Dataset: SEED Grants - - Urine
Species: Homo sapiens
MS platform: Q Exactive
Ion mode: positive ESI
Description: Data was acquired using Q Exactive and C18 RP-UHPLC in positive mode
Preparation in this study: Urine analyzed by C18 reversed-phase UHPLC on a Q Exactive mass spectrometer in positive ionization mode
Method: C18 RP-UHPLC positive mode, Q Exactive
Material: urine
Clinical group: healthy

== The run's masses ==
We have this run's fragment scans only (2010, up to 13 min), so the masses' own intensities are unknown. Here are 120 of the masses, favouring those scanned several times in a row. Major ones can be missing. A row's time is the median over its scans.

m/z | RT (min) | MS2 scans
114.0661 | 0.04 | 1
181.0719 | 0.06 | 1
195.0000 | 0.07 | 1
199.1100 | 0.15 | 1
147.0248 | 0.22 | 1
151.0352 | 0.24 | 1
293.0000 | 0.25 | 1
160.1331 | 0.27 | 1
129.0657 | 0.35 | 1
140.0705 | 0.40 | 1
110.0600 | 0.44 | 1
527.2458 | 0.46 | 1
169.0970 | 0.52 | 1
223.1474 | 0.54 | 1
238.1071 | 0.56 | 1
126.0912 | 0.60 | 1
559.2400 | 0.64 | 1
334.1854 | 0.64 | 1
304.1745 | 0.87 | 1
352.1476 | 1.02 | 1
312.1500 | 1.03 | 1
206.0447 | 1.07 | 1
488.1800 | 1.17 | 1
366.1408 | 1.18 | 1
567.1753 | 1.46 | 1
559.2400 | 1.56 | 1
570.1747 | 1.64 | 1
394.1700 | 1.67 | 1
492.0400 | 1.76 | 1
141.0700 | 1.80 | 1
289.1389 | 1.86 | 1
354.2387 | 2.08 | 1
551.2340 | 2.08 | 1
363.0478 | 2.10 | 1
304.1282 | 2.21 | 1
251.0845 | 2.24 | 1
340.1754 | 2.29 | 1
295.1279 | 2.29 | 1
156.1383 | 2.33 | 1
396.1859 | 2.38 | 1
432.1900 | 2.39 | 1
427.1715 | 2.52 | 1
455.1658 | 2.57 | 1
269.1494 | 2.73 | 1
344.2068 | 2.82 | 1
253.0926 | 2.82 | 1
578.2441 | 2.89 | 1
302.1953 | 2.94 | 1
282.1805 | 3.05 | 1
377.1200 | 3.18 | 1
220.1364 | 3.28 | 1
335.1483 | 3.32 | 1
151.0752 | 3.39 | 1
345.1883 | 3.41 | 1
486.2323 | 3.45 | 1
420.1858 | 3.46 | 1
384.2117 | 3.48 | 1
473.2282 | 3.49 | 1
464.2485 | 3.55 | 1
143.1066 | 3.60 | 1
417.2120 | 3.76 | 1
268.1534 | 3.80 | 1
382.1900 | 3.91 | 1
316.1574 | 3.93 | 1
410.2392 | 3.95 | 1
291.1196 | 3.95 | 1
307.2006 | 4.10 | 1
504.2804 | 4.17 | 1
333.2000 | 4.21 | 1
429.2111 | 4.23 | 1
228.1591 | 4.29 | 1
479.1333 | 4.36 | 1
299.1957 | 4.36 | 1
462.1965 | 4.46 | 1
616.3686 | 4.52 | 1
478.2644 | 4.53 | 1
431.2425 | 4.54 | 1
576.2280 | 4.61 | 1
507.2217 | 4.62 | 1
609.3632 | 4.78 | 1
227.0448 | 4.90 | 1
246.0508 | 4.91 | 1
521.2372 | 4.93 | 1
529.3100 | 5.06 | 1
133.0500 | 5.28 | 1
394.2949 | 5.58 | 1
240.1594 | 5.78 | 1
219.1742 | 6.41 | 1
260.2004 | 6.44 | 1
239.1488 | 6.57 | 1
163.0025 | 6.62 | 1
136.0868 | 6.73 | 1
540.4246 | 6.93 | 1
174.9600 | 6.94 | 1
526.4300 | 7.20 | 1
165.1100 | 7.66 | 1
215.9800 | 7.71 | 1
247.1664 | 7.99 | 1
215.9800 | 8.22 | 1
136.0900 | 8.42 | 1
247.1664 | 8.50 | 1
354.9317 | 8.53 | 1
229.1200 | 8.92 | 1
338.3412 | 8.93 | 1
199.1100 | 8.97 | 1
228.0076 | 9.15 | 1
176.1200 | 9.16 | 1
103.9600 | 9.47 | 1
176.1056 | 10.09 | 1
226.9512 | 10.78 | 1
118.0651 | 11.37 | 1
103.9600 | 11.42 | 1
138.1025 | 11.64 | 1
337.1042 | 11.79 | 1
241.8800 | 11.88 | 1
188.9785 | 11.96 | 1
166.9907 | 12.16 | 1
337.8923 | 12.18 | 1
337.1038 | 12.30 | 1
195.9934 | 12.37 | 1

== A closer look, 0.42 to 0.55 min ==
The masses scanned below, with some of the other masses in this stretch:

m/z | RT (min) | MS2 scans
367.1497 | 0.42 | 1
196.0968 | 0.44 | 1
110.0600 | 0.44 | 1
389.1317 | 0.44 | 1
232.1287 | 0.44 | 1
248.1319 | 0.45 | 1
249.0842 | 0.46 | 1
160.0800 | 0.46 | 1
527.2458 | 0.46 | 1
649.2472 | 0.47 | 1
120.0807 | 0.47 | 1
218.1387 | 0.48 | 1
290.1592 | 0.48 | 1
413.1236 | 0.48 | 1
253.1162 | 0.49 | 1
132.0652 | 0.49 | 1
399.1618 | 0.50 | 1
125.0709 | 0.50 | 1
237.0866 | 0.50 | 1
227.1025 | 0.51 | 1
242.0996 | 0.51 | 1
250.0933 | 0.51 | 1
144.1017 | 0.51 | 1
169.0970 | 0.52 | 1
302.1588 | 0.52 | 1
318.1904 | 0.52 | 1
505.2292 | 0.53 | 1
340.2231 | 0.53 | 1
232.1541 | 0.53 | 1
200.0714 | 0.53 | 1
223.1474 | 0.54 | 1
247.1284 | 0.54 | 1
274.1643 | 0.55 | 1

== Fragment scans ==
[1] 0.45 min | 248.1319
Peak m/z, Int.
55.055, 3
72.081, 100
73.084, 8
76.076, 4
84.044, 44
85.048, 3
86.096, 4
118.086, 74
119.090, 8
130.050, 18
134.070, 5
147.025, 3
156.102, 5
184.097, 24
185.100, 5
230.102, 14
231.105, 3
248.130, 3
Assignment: [M+H]+ of C10H18N2O5; best candidate, uncertain: gamma-glutamylvaline, CC(C)C(NC(=O)CCC(N)C(=O)O)C(=O)O. Confidence 0.65. Class: Carboxylic acids and derivatives. What was isolated is the M+1 isotope of that ion.

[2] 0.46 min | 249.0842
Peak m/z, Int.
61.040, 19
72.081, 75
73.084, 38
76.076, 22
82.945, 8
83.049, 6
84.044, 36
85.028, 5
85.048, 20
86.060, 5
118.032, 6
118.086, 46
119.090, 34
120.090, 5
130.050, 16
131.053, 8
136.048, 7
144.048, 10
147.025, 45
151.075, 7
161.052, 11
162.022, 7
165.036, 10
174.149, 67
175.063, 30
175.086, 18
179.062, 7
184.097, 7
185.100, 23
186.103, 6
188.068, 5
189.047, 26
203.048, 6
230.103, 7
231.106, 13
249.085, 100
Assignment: The ion is C10H14N2NaO4+. Another ion of the same compound would help confirm this.

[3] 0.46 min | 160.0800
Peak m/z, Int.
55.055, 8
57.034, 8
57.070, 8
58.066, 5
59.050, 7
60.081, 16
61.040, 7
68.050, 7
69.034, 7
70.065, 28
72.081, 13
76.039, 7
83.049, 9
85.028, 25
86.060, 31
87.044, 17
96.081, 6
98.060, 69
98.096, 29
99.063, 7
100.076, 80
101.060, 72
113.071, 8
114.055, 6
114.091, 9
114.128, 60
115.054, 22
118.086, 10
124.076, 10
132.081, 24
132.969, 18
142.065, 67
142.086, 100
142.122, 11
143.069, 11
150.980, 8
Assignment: Low-mass fragments fit 98.096 C6H12N+, 98.060 C5H8NO+, 86.060 C4H8NO+, 70.065 C4H8N+, 60.081 C3H10N+. Formula: undetermined. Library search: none.

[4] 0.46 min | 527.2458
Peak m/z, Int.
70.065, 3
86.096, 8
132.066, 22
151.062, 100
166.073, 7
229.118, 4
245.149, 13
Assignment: Low-mass fragments fit 132.066 C5H10NO3+, 86.096 C5H12N+. Formula: undetermined. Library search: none.

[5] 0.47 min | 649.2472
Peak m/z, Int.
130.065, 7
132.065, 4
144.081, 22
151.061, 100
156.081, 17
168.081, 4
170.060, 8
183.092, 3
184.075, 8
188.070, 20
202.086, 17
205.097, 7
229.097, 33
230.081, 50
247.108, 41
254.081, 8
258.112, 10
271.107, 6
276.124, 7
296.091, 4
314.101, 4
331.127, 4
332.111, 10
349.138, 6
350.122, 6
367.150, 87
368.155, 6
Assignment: Low-mass fragments fit 156.081 C11H10N+, 151.061 C6H7N4O+, 144.081 C10H10N+, 130.065 C9H8N+. Formula: undetermined. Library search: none.

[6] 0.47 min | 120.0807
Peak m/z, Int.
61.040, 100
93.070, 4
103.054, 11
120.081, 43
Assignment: Precursor loses NH3 to 103.054. The ion is C8H10N+. Much of the strong signal is not assigned to this ion.

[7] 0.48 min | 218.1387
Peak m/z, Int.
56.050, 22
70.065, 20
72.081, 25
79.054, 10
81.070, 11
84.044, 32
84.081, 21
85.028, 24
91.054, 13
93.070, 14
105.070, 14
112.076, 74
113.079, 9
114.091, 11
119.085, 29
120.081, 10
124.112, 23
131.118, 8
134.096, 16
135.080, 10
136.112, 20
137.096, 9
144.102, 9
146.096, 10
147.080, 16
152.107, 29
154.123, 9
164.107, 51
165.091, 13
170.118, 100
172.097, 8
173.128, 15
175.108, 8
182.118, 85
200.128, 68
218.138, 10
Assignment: The ion is C10H20NO4+. Confidence 1.00.

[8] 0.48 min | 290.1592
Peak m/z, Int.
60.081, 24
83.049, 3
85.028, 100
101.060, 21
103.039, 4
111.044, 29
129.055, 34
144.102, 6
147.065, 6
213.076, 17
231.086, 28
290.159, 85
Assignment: [M+H]+ of CAR 6:1;O2, C13H23NO6; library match, given at the level the spectrum supports. Only the carbons, unsaturation and extra oxygens of the chain are known. (acylcarnitine)

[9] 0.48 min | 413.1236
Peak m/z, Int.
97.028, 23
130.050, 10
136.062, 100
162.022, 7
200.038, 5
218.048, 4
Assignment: C15H21N6O6S+; most likely C15H20N6O6S as [M+H]+. No structure assigned. Confidence 0.99. Class: 5'-deoxyribonucleosides.
Candidates for C15H20N6O6S [M+H]+, with the chance of each:
CC(=O)NC(CSCC1OC(n2cnc3c(N)ncnc32)C(O)C1O)C(=O)O (in silico), p=0.22
other, p=0.78

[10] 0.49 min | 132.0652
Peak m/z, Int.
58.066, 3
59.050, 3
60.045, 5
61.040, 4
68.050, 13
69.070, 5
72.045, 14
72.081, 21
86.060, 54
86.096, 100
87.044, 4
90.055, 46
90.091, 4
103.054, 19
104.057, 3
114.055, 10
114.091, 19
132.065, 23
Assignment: Precursor loses C2H2O to 90.055, CH2O2 to 86.060, C2H4O2 to 72.045, CH2O2 + H2O to 68.050. C5H10NO3+; most likely C5H9NO3 as [M+H]+. No structure assigned. Confidence 0.92. Class: Carboxylic acids and derivatives.
Candidates for C5H9NO3 [M+H]+, with the chance of each:
N-acetylalanine, CC(=O)NC(C)C(=O)O, p=0.46
N-Acetyl-beta-alanine, CC(=O)NCCC(=O)O, p=0.03
other, p=0.51

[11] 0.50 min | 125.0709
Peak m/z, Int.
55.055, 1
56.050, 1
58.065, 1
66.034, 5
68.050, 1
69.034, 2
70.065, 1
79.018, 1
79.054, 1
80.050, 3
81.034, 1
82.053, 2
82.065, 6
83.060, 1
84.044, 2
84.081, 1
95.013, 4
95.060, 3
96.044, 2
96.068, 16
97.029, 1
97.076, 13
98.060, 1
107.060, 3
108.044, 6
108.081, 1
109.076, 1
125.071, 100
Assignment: The ion is C6H9N2O+. Confidence 1.00.

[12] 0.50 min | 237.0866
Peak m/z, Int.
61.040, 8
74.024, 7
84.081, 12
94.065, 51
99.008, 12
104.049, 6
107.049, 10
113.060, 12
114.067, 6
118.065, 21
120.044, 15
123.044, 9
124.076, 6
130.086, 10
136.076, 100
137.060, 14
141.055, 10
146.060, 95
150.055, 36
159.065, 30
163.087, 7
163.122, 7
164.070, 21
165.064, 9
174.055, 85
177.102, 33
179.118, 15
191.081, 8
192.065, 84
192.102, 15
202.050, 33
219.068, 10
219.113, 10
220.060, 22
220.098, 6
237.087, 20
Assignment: C11H12N2O4, [M+H]+: Formylkynurenine or an isomer (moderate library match). NC(CC(=O)c1ccccc1NC=O)C(=O)O. (Organic oxygen compounds > Organooxygen compounds)

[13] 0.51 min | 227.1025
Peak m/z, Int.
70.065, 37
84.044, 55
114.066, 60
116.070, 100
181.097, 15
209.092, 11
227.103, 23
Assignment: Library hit: PyroGlu-Pro; C10H14N2O4; [M+H]+; O=C1CCC(C(=O)N2CCCC2C(=O)O)N1. Class: Carboxylic acids and derivatives.

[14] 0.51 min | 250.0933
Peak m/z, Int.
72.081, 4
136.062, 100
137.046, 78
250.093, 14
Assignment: C10H12N5O3+; most likely C10H11N5O3 as [M+H]+. No structure assigned. Confidence 0.87.
Candidates for C10H11N5O3 [M+H]+, with the chance of each:
Nc1ncnc2c1ncn2C1OC(CO)C2OC21, p=0.11
Nc1ncnc2c1ncn2C1C=C(O)C(CO)O1 (in silico), p=0.07
Nc1ncnc2c1ncn2C1OC(CO)=CC1O, p=0.06
2-(6-aminopurin-9-yl)-5-methylideneoxolane-3,4-diol, C=C1OC(n2cnc3c(N)ncnc32)C(O)C1O, p=0.03
other, p=0.73

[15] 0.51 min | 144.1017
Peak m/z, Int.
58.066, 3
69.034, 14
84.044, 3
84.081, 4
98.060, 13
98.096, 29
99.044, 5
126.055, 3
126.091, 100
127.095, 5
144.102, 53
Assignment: The ion is C7H14NO2+. Confidence 1.00.

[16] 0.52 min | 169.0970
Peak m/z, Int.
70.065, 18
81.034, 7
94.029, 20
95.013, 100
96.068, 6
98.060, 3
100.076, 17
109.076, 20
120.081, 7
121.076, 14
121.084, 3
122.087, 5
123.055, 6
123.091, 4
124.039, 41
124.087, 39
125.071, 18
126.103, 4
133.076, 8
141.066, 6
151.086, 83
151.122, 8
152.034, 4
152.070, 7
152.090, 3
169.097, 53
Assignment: C8H13N2O2+; most likely C8H12N2O2 as [M+H]+. No structure assigned. Confidence 0.86.

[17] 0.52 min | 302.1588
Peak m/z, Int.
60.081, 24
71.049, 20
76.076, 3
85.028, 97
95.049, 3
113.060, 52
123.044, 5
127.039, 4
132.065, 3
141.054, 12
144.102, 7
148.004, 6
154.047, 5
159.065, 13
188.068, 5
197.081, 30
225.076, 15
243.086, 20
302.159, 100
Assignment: Level 3: CAR 7:2;O2 | C14H23NO6 | [M+H]+.

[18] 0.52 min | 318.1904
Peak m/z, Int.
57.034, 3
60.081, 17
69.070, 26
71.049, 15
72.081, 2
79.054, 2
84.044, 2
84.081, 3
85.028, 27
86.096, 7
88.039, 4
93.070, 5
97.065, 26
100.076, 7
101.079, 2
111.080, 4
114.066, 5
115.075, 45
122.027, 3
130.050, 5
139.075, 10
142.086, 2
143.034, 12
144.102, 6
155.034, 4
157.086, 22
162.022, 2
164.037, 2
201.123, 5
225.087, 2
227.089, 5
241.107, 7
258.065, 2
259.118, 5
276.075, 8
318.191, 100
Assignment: Fragments are those of a acylcarnitine. Mass fits CAR 8:1;O2, C15H27NO6, as [M+H]+. The places of the oxygens and of any double bond are not determined.

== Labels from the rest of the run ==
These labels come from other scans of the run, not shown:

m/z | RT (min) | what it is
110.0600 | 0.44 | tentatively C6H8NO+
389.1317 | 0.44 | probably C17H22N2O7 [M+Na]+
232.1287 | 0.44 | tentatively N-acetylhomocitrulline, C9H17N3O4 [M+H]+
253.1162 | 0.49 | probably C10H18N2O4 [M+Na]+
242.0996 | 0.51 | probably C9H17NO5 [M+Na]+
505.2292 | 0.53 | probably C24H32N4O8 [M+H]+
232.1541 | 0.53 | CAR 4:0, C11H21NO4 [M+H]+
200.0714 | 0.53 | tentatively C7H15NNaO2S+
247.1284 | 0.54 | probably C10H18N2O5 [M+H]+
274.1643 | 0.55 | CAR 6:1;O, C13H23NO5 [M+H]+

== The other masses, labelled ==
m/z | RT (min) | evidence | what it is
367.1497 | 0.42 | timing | probably [M+H]+ of the molecule that gives 389.1317 (C17H22N2O7)
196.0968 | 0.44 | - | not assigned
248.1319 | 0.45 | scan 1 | perhaps an isotope peak of C10H19N2O5+
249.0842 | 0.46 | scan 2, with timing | probably [M+Na]+ of the molecule that gives 227.1025 (putatively PyroGlu-Pro)
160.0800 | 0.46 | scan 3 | not assigned
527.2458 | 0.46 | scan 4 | not assigned
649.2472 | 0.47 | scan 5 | not assigned
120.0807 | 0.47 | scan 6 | probably C8H10N+ (the spectrum may be mixed)
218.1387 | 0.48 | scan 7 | C10H20NO4+
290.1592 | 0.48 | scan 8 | putatively CAR 6:1;O2, C13H23NO6 [M+H]+
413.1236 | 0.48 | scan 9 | probably C15H20N6O6S [M+H]+
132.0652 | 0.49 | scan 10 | probably C5H9NO3 [M+H]+
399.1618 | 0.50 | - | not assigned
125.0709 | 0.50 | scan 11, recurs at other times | C6H9N2O+ (perhaps background, or a peak's tail)
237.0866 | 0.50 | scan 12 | tentatively Formylkynurenine or an isomer, C11H12N2O4 [M+H]+
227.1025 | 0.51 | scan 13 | putatively PyroGlu-Pro, C10H14N2O4 [M+H]+
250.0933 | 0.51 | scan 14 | probably C10H11N5O3 [M+H]+
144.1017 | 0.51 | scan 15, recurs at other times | C7H14NO2+ (perhaps background, or a peak's tail)
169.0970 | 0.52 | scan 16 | probably C8H12N2O2 [M+H]+
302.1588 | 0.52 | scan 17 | CAR 7:2;O2, C14H23NO6 [M+H]+
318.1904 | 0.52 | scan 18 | CAR 8:1;O2, C15H27NO6 [M+H]+
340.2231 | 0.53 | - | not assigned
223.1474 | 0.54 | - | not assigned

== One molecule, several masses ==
- At 0.44 min, 2 masses probably come from one molecule, C17H22N2O7: 389.1317 [M+Na]+ and 367.1497 [M+H]+.
- At 0.51 min, 2 masses probably come from one molecule, putatively PyroGlu-Pro (C10H14N2O4): 227.1025 [M+H]+ and 249.0842 [M+Na]+.